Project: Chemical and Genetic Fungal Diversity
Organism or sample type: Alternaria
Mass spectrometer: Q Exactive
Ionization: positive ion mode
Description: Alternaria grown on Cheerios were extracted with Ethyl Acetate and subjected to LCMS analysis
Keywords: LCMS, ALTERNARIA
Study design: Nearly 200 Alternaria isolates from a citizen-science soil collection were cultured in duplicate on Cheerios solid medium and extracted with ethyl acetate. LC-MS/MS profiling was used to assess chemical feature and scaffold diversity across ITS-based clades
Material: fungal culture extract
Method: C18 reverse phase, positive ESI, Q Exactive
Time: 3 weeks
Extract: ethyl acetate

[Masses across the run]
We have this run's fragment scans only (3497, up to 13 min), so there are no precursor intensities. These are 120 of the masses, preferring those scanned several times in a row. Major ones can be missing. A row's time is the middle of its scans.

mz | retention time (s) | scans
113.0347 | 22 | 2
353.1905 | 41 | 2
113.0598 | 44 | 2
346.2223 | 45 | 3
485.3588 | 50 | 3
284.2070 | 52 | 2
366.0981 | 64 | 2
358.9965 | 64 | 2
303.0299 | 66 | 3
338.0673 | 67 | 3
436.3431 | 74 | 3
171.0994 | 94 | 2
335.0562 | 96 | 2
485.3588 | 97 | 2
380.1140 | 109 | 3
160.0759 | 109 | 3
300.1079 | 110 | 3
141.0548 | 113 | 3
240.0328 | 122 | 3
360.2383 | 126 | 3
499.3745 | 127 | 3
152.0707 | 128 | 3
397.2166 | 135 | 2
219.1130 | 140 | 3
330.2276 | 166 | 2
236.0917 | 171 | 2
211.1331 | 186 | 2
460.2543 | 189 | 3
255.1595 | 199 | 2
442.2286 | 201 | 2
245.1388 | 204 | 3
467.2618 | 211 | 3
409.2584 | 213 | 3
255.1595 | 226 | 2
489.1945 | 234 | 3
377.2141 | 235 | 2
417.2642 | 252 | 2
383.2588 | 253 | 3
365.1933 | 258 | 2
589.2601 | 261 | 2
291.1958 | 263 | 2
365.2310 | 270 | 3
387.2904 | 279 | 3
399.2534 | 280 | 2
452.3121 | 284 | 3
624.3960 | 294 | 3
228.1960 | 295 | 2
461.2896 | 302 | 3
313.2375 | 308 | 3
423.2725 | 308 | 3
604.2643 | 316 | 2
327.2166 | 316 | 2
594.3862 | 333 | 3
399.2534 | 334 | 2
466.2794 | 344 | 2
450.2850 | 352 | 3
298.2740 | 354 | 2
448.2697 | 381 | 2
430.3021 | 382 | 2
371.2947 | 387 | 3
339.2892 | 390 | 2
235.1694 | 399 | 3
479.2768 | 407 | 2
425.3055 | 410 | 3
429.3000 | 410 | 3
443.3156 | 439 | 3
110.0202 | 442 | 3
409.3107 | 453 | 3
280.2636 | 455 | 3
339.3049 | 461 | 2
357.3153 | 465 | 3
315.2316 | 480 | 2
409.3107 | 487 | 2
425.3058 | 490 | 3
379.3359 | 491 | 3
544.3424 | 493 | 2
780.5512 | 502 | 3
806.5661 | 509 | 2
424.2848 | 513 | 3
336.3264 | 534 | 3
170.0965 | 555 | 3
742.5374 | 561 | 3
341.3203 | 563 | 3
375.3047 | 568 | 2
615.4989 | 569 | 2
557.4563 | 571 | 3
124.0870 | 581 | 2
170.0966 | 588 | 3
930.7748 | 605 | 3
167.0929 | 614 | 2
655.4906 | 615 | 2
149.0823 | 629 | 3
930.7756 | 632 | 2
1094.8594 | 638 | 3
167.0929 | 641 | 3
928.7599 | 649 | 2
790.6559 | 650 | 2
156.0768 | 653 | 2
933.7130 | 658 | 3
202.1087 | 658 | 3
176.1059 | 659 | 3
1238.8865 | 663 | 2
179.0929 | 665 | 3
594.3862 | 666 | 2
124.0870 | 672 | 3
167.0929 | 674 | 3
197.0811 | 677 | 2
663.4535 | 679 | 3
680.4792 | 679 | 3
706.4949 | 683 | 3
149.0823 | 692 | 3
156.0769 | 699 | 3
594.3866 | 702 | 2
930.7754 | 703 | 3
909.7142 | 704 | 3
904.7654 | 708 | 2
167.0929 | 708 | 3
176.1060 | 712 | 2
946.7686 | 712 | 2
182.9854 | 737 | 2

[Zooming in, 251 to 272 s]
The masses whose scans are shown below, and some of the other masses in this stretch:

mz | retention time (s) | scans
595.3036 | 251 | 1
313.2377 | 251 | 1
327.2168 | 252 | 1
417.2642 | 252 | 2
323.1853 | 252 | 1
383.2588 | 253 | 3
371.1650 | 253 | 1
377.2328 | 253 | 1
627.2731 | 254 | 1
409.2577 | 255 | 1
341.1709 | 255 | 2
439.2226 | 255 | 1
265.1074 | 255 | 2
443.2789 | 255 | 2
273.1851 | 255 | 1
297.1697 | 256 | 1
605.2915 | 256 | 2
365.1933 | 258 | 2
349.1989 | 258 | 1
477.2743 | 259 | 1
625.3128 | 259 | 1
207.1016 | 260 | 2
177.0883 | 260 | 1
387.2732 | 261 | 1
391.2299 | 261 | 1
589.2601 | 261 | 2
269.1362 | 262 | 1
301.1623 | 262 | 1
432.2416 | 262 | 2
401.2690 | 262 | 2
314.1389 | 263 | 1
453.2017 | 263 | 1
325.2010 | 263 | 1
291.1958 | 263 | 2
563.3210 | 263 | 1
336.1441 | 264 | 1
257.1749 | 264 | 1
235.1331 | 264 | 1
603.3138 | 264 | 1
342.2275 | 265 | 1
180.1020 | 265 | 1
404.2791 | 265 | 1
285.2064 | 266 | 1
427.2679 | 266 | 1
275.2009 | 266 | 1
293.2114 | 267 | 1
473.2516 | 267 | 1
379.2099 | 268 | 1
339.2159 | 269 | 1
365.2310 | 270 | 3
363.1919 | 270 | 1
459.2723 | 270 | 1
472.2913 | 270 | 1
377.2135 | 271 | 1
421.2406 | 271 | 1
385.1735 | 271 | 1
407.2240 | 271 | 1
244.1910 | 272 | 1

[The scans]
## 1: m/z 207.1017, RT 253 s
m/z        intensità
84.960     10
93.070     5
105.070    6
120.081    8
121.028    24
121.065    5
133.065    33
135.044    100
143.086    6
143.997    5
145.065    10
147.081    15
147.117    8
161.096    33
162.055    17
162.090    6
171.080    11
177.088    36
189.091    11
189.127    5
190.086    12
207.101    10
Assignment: Ion formula C12H15O3+; adduct and structure open. This scan alone may not settle the call. Confidence 0.98.
Fragment ions: 93.070 C7H9+; 105.070 C8H9+; 121.028 C7H5O2+ (C5H10O lost); 121.065 C8H9O+ (C4H6O2 lost); 133.065 C9H9O+ (C3H6O2 lost); 135.044 C8H7O2+ (C4H8O lost); 143.086 C11H11+ (CH2O2 + H2O lost); 145.065 C10H9O+ (C2H6O2 lost); 147.081 C10H11O+ (C2H4O2 lost); 161.096 C11H13O+ (CH2O2 lost); 171.080 C12H11O+ (2 H2O lost); 189.091 C12H13O2+ (H2O lost); 207.101 C12H15O3+ precursor

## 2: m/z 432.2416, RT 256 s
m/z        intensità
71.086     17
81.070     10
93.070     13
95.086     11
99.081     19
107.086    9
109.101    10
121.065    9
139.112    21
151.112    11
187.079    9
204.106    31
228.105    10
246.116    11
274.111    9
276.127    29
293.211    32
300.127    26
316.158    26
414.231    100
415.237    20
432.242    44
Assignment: Ion C21H38NO6S+, likely [M+H]+ of C21H37NO6S; structure open. Confidence 0.71.
Fragment ions: 71.086 C5H11+; 81.070 C6H9+; 93.070 C7H9+; 95.086 C7H11+; 99.081 C6H11O+; 107.086 C8H11+; 109.101 C8H13+; 121.065 C8H9O+; 139.112 C9H15O+; 151.112 C10H15O+; 187.079 C9H15O2S+; 204.106 C9H18NO2S+; 228.105 C11H18NO2S+; 246.116 C11H20NO3S+; 274.111 C12H20NO4S+; 276.127 C12H22NO4S+; 293.211 C18H29O3+; 300.127 C14H22NO4S+; 316.158 C15H26NO4S+; 414.231 C21H36NO5S+ (H2O lost); 432.242 C21H38NO6S+ precursor

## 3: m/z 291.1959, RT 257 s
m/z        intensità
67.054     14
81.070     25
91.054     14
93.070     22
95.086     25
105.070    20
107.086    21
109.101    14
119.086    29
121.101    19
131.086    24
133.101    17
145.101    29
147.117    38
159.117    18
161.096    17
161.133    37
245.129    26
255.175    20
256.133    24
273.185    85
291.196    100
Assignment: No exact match. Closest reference: FA 18:2;O3 ([M+H-2H2O]+ 293.2111), shifted by -2.0157 (-H2). Ion formula C18H27O3+. The scaffold is a hypothesis.
Fragment ions: 67.054 C5H7+; 81.070 C6H9+; 91.054 C7H7+; 93.070 C7H9+; 95.086 C7H11+; 105.070 C8H9+; 107.086 C8H11+; 109.101 C8H13+; 119.086 C9H11+; 131.086 C10H11+; 145.101 C11H13+; 147.117 C11H15+; 159.117 C12H15+; 161.096 C11H13O+; 161.133 C12H17+; 255.175 C18H23O+ (2 H2O lost); 273.185 C18H25O2+ (H2O lost); 291.196 C18H27O3+ precursor

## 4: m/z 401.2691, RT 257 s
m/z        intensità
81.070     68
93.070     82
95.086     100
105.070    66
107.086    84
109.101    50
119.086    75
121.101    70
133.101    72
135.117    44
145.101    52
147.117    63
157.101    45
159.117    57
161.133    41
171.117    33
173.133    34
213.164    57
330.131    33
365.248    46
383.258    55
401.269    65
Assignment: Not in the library, but it fragments like terpestacin (CC1=CCC2(C)C(=O)C(=O)C(=C(C)CO)C2CCC(C)C(O)CCC(C)=CCC1) offset by -2.0157 = -H2. Formula C25H36O4, [M+H]+. Probably two fewer hydrogens (one more ring or double bond); the site is not known. The scaffold is a hypothesis.
Fragment ions: 81.070 C6H9+; 93.070 C7H9+; 95.086 C7H11+; 105.070 C8H9+; 107.086 C8H11+; 109.101 C8H13+; 119.086 C9H11+; 135.117 C10H15+; 145.101 C11H13+; 147.117 C11H15+; 157.101 C12H13+; 159.117 C12H15+; 161.133 C12H17+; 171.117 C13H15+; 173.133 C13H17+; 365.248 C25H33O2+ (2 H2O lost); 383.258 C25H35O3+ (H2O lost); 401.269 C25H37O4+ precursor

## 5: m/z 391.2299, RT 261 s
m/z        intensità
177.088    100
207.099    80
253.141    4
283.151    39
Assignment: Neutral formula C15H30N6O6 ([M+H]+); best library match Hexa(methoxymethyl)melamine, SMILES COCN(COC)c1nc(N(COC)COC)nc(N(COC)COC)n1. No standard was run, so an isomer is possible.
Fragment ions: 177.088 C7H9N6+; 207.099 C8H11N6O+

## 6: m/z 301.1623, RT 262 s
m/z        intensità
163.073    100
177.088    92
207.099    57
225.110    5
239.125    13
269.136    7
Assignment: Ion C11H21N6O4+, likely [M+H]+ of C11H20N6O4; structure open. Confidence 0.90.
Fragment ions: 163.073 C6H7N6+; 207.099 C8H11N6O+; 225.110 C8H13N6O2+ (C3H8O2 lost); 239.125 C9H15N6O2+ (C2H6O2 lost); 269.136 C10H17N6O3+ (CH4O lost)
Possible structures (probability): 0.18 COCNc1nc(N(CO)COC)nc(N(CO)COC)n1 as [M+H-H2O]+; 0.07 COCNc1nc(NC(C)=O)nc(N(COC)COC)n1 as [M+H]+; 0.06 COCN(CO)c1nc(NCO)nc(N(COC)COC)n1 as [M+H-H2O]+; 0.04 COCNc1nc(N(C)COC)nc(N(C=O)COC)n1 as [M+H]+; 0.65 not listed

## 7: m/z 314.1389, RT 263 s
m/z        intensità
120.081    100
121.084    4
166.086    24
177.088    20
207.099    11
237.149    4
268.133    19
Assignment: Ion C18H20NO4+, likely [M+H]+ of C18H19NO4; structure open. Confidence 0.94. Likely class: Carboxylic acids and derivatives.
Fragment ions: 120.081 C8H10N+; 166.086 C9H12NO2+; 268.133 C17H18NO2+ (CH2O2 lost)
Possible structures for C18H19NO4 [M+H]+ (probability): 0.14 O=C(NC(Cc1ccccc1)C(=O)O)C(O)Cc1ccccc1 (in silico); 0.05 O=C(O)C(Cc1ccccc1)NC1OC(=O)C2C3C=CC(C3)C12; 0.81 not listed

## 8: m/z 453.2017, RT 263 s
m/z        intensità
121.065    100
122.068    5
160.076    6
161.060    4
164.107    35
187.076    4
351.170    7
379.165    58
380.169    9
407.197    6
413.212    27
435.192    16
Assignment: Ion C25H29N2O6+, likely [M+H]+ of C25H28N2O6; structure open. Confidence 0.84.
Fragment ions: 121.065 C8H9O+; 160.076 C10H10NO+; 161.060 C10H9O2+; 164.107 C10H14NO+; 187.076 C12H11O2+; 351.170 C21H23N2O3+; 379.165 C22H23N2O4+ (C3H6O2 lost); 407.197 C24H27N2O4+ (CH2O2 lost); 435.192 C25H27N2O5+ (H2O lost)

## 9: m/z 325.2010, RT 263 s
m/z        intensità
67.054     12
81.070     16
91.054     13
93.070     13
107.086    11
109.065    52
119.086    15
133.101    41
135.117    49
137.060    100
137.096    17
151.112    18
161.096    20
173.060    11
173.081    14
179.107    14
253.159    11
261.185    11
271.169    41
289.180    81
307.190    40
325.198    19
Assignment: Ion C18H29O5+, likely [M+H]+ of C18H28O5; structure open. Confidence 0.80.
Fragment ions: 67.054 C5H7+; 81.070 C6H9+; 91.054 C7H7+; 93.070 C7H9+; 107.086 C8H11+; 109.065 C7H9O+; 119.086 C9H11+; 135.117 C10H15+; 137.060 C8H9O2+; 137.096 C9H13O+; 151.112 C10H15O+; 161.096 C11H13O+; 173.060 C11H9O2+; 173.081 C8H13O4+; 179.107 C11H15O2+; 253.159 C18H21O+; 261.185 C17H25O2+ (CH2O2 + H2O lost); 271.169 C18H23O2+ (3 H2O lost); 289.180 C18H25O3+ (2 H2O lost); 307.190 C18H27O4+ (H2O lost); 325.198 C18H29O5+ precursor

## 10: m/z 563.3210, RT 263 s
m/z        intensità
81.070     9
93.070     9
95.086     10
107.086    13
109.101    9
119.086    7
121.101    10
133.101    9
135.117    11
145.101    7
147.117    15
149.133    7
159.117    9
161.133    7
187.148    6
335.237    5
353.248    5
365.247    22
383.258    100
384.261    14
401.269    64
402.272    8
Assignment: Ion C31H47O9+, likely [M+H]+ of C31H46O9; structure open. Confidence 0.93.
Fragment ions: 81.070 C6H9+; 93.070 C7H9+; 95.086 C7H11+; 107.086 C8H11+; 109.101 C8H13+; 119.086 C9H11+; 135.117 C10H15+; 145.101 C11H13+; 147.117 C11H15+; 149.133 C11H17+; 159.117 C12H15+; 161.133 C12H17+; 187.148 C14H19+; 335.237 C24H31O+; 353.248 C24H33O2+; 365.247 C25H33O2+; 383.258 C25H35O3+; 401.269 C25H37O4+

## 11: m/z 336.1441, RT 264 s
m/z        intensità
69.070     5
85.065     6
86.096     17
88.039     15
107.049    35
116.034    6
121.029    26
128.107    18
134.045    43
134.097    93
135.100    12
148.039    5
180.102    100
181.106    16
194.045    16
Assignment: Ion C17H22NO6+, likely [M+H]+ of C17H21NO6; structure open. Confidence 0.95. Likely class: Carboxylic acids and derivatives.
Fragment ions: 69.070 C5H9+; 85.065 C5H9O+; 86.096 C5H12N+; 88.039 C3H6NO2+; 107.049 C7H7O+; 116.034 C4H6NO3+; 121.029 C7H5O2+; 128.107 C7H14NO+; 134.045 C4H8NO4+; 134.097 C9H12N+; 148.039 C8H6NO2+; 180.102 C10H14NO2+; 194.045 C9H8NO4+
Possible structures for C17H21NO6 [M+H]+ (probability): 0.12 CC(C)=CCOc1ccc(CC(=O)NC(CC(=O)O)C(=O)O)cc1 (in silico); 0.88 not listed

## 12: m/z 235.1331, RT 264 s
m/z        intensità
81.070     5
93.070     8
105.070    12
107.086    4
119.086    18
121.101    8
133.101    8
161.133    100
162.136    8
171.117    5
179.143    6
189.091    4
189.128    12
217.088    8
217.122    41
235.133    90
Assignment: Ion formula C14H19O3+; adduct and structure open. Confidence 1.00.
Fragment ions: 81.070 C6H9+; 93.070 C7H9+; 105.070 C8H9+; 107.086 C8H11+; 119.086 C9H11+; 161.133 C12H17+ (C2H2O3 lost); 171.117 C13H15+ (CH2O2 + H2O lost); 179.143 C12H19O+ (C2O2 lost); 189.091 C12H13O2+ (C2H6O lost); 189.128 C13H17O+ (CH2O2 lost); 217.122 C14H17O2+ (H2O lost); 235.133 C14H19O3+ precursor

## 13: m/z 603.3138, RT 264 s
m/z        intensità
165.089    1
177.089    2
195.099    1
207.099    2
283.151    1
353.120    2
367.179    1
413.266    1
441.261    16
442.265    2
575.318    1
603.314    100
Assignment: Ion C31H48NaO10+, likely [M+Na]+ of C31H48O10; structure open. Confidence 0.94.
Fragment ions: 165.089 C8H14NaO2+; 177.089 C9H14NaO2+; 195.099 C9H16NaO3+; 207.099 C10H16NaO3+; 283.151 C13H24NaO5+; 353.120 C15H22NaO8+; 413.266 C24H38NaO4+; 441.261 C25H38NaO5+; 575.318 C30H48NaO9+ (CO lost); 603.314 C31H48NaO10+ precursor

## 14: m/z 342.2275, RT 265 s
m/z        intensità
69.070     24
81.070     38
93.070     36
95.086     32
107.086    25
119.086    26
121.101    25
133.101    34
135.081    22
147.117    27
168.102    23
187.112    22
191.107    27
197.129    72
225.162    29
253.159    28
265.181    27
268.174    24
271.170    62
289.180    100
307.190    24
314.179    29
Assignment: Appears at about the same time as scan 9, and together they fit one molecule, C18H28O5, as [M+H]+ there and [M+NH4]+ here. So this ion is probably C18H32NO5+.
Fragment ions: 69.070 C5H9+; 81.070 C6H9+; 93.070 C7H9+; 95.086 C7H11+; 107.086 C8H11+; 119.086 C9H11+; 135.081 C9H11O+; 147.117 C11H15+; 168.102 C9H14NO2+; 187.112 C13H15O+; 253.159 C18H21O+; 265.181 C16H25O3+ (C2H7NO2 lost); 271.170 C18H23O2+; 289.180 C18H25O3+ (2 H2O + NH3 lost); 307.190 C18H27O4+ (H2O + NH3 lost)

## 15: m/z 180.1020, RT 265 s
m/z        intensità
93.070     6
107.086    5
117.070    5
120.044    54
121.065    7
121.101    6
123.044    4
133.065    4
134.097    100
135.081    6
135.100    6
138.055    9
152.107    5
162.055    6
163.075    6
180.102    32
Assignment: Ion formula C10H14NO2+; adduct and structure open. Confidence 1.00.
Fragment ions: 93.070 C7H9+ (C3H5NO2 lost); 107.086 C8H11+ (C2H3NO2 lost); 117.070 C9H9+ (CH5NO2 lost); 120.044 C7H6NO+ (C3H8O lost); 121.065 C8H9O+ (C2H5NO lost); 123.044 C7H7O2+ (C3H7N lost); 133.065 C9H9O+ (CH5NO lost); 134.097 C9H12N+ (CH2O2 lost); 135.081 C9H11O+ (CH3NO lost); 138.055 C7H8NO2+ (C3H6 lost); 152.107 C9H14NO+ (CO lost); 163.075 C10H11O2+ (NH3 lost); 180.102 C10H14NO2+ precursor

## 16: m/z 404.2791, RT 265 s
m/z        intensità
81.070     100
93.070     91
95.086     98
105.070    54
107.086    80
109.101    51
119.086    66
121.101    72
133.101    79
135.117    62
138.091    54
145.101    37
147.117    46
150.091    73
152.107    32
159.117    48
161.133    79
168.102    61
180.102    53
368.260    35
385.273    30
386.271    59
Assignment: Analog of Bufalin (CC12CCC(O)CC1CCC1C2CCC2(C)C(c3ccc(=O)oc3)CCC12O); mass difference +17.0265, +H3N. That gives C24H38NO4+. The link is tentative.
Fragment ions: 81.070 C6H9+; 93.070 C7H9+; 95.086 C7H11+; 105.070 C8H9+; 107.086 C8H11+; 109.101 C8H13+; 119.086 C9H11+; 135.117 C10H15+; 138.091 C8H12NO+; 145.101 C11H13+; 147.117 C11H15+; 150.091 C9H12NO+; 159.117 C12H15+; 161.133 C12H17+; 368.260 C24H34NO2+ (2 H2O lost)

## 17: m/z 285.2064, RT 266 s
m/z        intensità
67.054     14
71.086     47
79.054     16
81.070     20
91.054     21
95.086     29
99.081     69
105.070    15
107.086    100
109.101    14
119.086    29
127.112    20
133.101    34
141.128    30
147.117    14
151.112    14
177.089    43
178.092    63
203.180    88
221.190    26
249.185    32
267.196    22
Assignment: Ion C16H29O4+, likely [M+H]+ of C16H28O4; structure open. Confidence 0.80.
Fragment ions: 67.054 C5H7+; 71.086 C5H11+; 79.054 C6H7+; 81.070 C6H9+; 91.054 C7H7+; 95.086 C7H11+; 99.081 C6H11O+; 105.070 C8H9+; 107.086 C8H11+; 109.101 C8H13+; 119.086 C9H11+; 127.112 C8H15O+; 141.128 C9H17O+; 147.117 C11H15+; 151.112 C10H15O+; 203.180 C15H23+; 221.190 C15H25O+ (CH2O2 + H2O lost); 249.185 C16H25O2+ (2 H2O lost); 267.196 C16H27O3+ (H2O lost)

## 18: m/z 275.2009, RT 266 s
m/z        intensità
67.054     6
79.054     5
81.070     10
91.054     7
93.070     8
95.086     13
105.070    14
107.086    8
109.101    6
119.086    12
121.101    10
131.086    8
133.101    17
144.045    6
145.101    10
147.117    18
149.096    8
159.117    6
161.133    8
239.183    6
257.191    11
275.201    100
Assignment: Ion formula C18H27O2+; adduct and structure open. Confidence 1.00. Likely class: Fatty Acyls.
Fragment ions: 67.054 C5H7+; 79.054 C6H7+; 81.070 C6H9+; 91.054 C7H7+; 93.070 C7H9+; 95.086 C7H11+; 105.070 C8H9+; 107.086 C8H11+; 109.101 C8H13+; 119.086 C9H11+; 131.086 C10H11+; 145.101 C11H13+; 147.117 C11H15+; 149.096 C10H13O+; 159.117 C12H15+; 161.133 C12H17+; 257.191 C18H25O+ (H2O lost); 275.201 C18H27O2+ precursor

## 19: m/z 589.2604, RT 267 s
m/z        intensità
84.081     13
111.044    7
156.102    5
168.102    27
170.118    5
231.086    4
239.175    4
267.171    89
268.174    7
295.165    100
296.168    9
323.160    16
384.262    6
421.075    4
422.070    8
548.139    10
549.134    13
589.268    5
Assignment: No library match. No formula scored well. Fragments with one fitting formula: 156.102 C8H14NO2+, 111.044 C6H7O2+, 84.081 C5H10N+.

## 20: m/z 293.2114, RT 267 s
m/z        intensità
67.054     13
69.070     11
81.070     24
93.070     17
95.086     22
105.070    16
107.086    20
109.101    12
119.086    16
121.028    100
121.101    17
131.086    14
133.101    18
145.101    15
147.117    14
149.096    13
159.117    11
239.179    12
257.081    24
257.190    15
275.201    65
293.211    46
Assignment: Ion formula C18H29O3+; adduct and structure open. Confidence 1.00.
Fragment ions: 67.054 C5H7+; 69.070 C5H9+; 81.070 C6H9+; 93.070 C7H9+; 95.086 C7H11+; 105.070 C8H9+; 107.086 C8H11+; 109.101 C8H13+; 119.086 C9H11+; 121.028 C7H5O2+; 131.086 C10H11+; 145.101 C11H13+; 147.117 C11H15+; 149.096 C10H13O+; 159.117 C12H15+; 239.179 C18H23+ (3 H2O lost); 257.190 C18H25O+ (2 H2O lost); 275.201 C18H27O2+ (H2O lost); 293.211 C18H29O3+ precursor

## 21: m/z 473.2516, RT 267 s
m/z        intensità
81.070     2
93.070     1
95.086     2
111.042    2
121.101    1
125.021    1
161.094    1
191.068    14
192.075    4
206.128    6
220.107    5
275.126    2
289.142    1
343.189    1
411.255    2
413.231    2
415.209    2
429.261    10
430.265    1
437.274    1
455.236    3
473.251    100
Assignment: Ion C25H38NaO7+, likely [M+Na]+ of C25H38O7; structure open. Confidence 0.92.
Fragment ions: 81.070 C6H9+; 93.070 C7H9+; 95.086 C7H11+; 111.042 C4H8NaO2+; 125.021 C4H6NaO3+; 161.094 C9H14NaO+; 191.068 C9H12NaO3+; 275.126 C14H20NaO4+; 289.142 C15H22NaO4+; 343.189 C19H28NaO4+; 413.231 C23H34NaO5+ (C2H4O2 lost); 415.209 C22H32NaO6+ (C3H6O lost); 429.261 C24H38NaO5+ (CO2 lost); 473.251 C25H38NaO7+ precursor

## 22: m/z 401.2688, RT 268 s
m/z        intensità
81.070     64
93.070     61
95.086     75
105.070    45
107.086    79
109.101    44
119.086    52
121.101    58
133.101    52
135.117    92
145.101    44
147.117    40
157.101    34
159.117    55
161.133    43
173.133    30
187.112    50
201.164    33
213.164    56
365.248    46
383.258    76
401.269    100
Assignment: Ion formula C25H37O4+; adduct and structure open. Confidence 0.99.
Fragment ions: 81.070 C6H9+; 93.070 C7H9+; 95.086 C7H11+; 105.070 C8H9+; 107.086 C8H11+; 109.101 C8H13+; 119.086 C9H11+; 135.117 C10H15+; 145.101 C11H13+; 147.117 C11H15+; 157.101 C12H13+; 159.117 C12H15+; 161.133 C12H17+; 173.133 C13H17+; 187.112 C13H15O+; 201.164 C15H21+; 213.164 C16H21+; 365.248 C25H33O2+ (2 H2O lost); 383.258 C25H35O3+ (H2O lost); 401.269 C25H37O4+ precursor

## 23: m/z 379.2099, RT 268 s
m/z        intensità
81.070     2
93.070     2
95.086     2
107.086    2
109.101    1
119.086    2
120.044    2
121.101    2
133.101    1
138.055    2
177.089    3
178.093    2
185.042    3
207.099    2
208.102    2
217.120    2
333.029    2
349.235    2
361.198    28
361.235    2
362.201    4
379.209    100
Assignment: Ion C19H32NaO6+, likely [M+Na]+ of C19H32O6; structure open. Confidence 0.97.
Fragment ions: 81.070 C6H9+; 93.070 C7H9+; 95.086 C7H11+; 107.086 C8H11+; 109.101 C8H13+; 119.086 C9H11+; 177.089 C9H14NaO2+; 185.042 C6H10NaO5+; 207.099 C10H16NaO3+; 217.120 C12H18NaO2+; 361.198 C19H30NaO5+ (H2O lost); 379.209 C19H32NaO6+ precursor

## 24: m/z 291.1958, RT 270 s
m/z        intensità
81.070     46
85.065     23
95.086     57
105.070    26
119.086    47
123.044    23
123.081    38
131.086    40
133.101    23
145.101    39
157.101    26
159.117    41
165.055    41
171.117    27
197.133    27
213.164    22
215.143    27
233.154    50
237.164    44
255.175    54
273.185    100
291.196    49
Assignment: Ion formula C18H27O3+; adduct and structure open. Confidence 0.99.
Fragment ions: 81.070 C6H9+; 85.065 C5H9O+; 95.086 C7H11+; 105.070 C8H9+; 119.086 C9H11+; 123.044 C7H7O2+; 123.081 C8H11O+; 131.086 C10H11+; 145.101 C11H13+; 157.101 C12H13+; 159.117 C12H15+; 165.055 C9H9O3+; 171.117 C13H15+; 197.133 C15H17+; 213.164 C16H21+ (C2H6O3 lost); 215.143 C15H19O+ (C3H8O2 lost); 233.154 C15H21O2+ (C3H6O lost); 237.164 C18H21+ (3 H2O lost); 255.175 C18H23O+ (2 H2O lost); 273.185 C18H25O2+ (H2O lost); 291.196 C18H27O3+ precursor
Possible structures for C18H26O3 [M+H]+ (probability): 0.07 CCC1OC2C3CC1C2C=CCC=CCCCCC(=O)O3; 0.04 Ecklonialactone A, CCC1OC(=O)CCCCC=CCC=CC2C1CC1OC12; 0.04 CCC1OC2CC3OC(=O)CCCCC=CCC=CC2C31; 0.85 not listed

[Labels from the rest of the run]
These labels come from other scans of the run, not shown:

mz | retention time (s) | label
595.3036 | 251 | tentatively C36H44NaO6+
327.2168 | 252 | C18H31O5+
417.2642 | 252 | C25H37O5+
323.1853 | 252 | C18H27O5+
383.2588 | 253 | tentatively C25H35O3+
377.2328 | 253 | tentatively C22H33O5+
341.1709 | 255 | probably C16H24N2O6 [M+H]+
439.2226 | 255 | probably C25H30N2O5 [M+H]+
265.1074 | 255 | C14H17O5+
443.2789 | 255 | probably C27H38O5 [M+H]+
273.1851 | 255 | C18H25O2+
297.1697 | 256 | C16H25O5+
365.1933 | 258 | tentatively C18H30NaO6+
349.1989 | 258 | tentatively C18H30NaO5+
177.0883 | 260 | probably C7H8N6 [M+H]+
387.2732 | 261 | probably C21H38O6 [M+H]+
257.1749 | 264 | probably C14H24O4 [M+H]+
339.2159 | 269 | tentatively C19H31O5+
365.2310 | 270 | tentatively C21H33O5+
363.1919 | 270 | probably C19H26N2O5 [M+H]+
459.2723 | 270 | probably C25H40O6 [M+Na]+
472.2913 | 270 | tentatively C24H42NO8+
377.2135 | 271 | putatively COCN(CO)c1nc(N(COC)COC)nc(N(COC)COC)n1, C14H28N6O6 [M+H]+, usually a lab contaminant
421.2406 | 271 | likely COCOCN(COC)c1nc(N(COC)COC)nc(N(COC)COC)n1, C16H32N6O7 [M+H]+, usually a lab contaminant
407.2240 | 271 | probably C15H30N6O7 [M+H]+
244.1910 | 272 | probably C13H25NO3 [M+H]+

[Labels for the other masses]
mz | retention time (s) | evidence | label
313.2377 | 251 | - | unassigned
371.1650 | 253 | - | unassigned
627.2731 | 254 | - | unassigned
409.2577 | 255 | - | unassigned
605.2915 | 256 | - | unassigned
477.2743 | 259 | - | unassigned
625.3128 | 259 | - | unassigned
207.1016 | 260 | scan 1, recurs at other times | probably C12H15O3+ (perhaps background, or a peak's tail)
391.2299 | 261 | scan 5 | putatively Hexa(methoxymethyl)melamine, C15H30N6O6 [M+H]+, usually a lab contaminant
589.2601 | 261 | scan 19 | unassigned
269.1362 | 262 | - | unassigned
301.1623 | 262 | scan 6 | probably C11H20N6O4 [M+H]+
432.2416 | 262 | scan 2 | probably C21H37NO6S [M+H]+
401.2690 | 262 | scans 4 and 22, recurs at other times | probably C25H36O4 [M+H]+ (perhaps background, or a peak's tail)
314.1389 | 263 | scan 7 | probably C18H19NO4 [M+H]+
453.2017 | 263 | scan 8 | probably C25H28N2O6 [M+H]+
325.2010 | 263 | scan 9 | probably C18H28O5 [M+H]+
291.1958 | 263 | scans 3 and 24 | C18H27O3+
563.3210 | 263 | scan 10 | probably C31H46O9 [M+H]+
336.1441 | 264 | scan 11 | probably C17H21NO6 [M+H]+
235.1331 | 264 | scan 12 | C14H19O3+
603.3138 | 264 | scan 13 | probably C31H48O10 [M+Na]+
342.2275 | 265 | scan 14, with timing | probably [M+NH4]+ of the molecule that gives 325.2010 (C18H28O5)
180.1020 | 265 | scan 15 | C10H14NO2+
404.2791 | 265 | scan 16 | C24H38NO4+
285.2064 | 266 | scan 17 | probably C16H28O4 [M+H]+
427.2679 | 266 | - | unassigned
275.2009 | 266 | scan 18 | C18H27O2+
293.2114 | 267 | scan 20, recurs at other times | C18H29O3+ (perhaps background, or a peak's tail)
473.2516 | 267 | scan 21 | probably C25H38O7 [M+Na]+
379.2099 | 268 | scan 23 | probably C19H32O6 [M+Na]+
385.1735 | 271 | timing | probably [M+Na]+ of the molecule that gives 363.1919 (C19H26N2O5)

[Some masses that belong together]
- At 263 s, 2 masses probably come from one molecule, C18H28O5: 325.2010 [M+H]+ and 342.2275 [M+NH4]+.
- At 270 s, 2 masses probably come from one molecule, C19H26N2O5: 363.1919 [M+H]+ and 385.1735 [M+Na]+.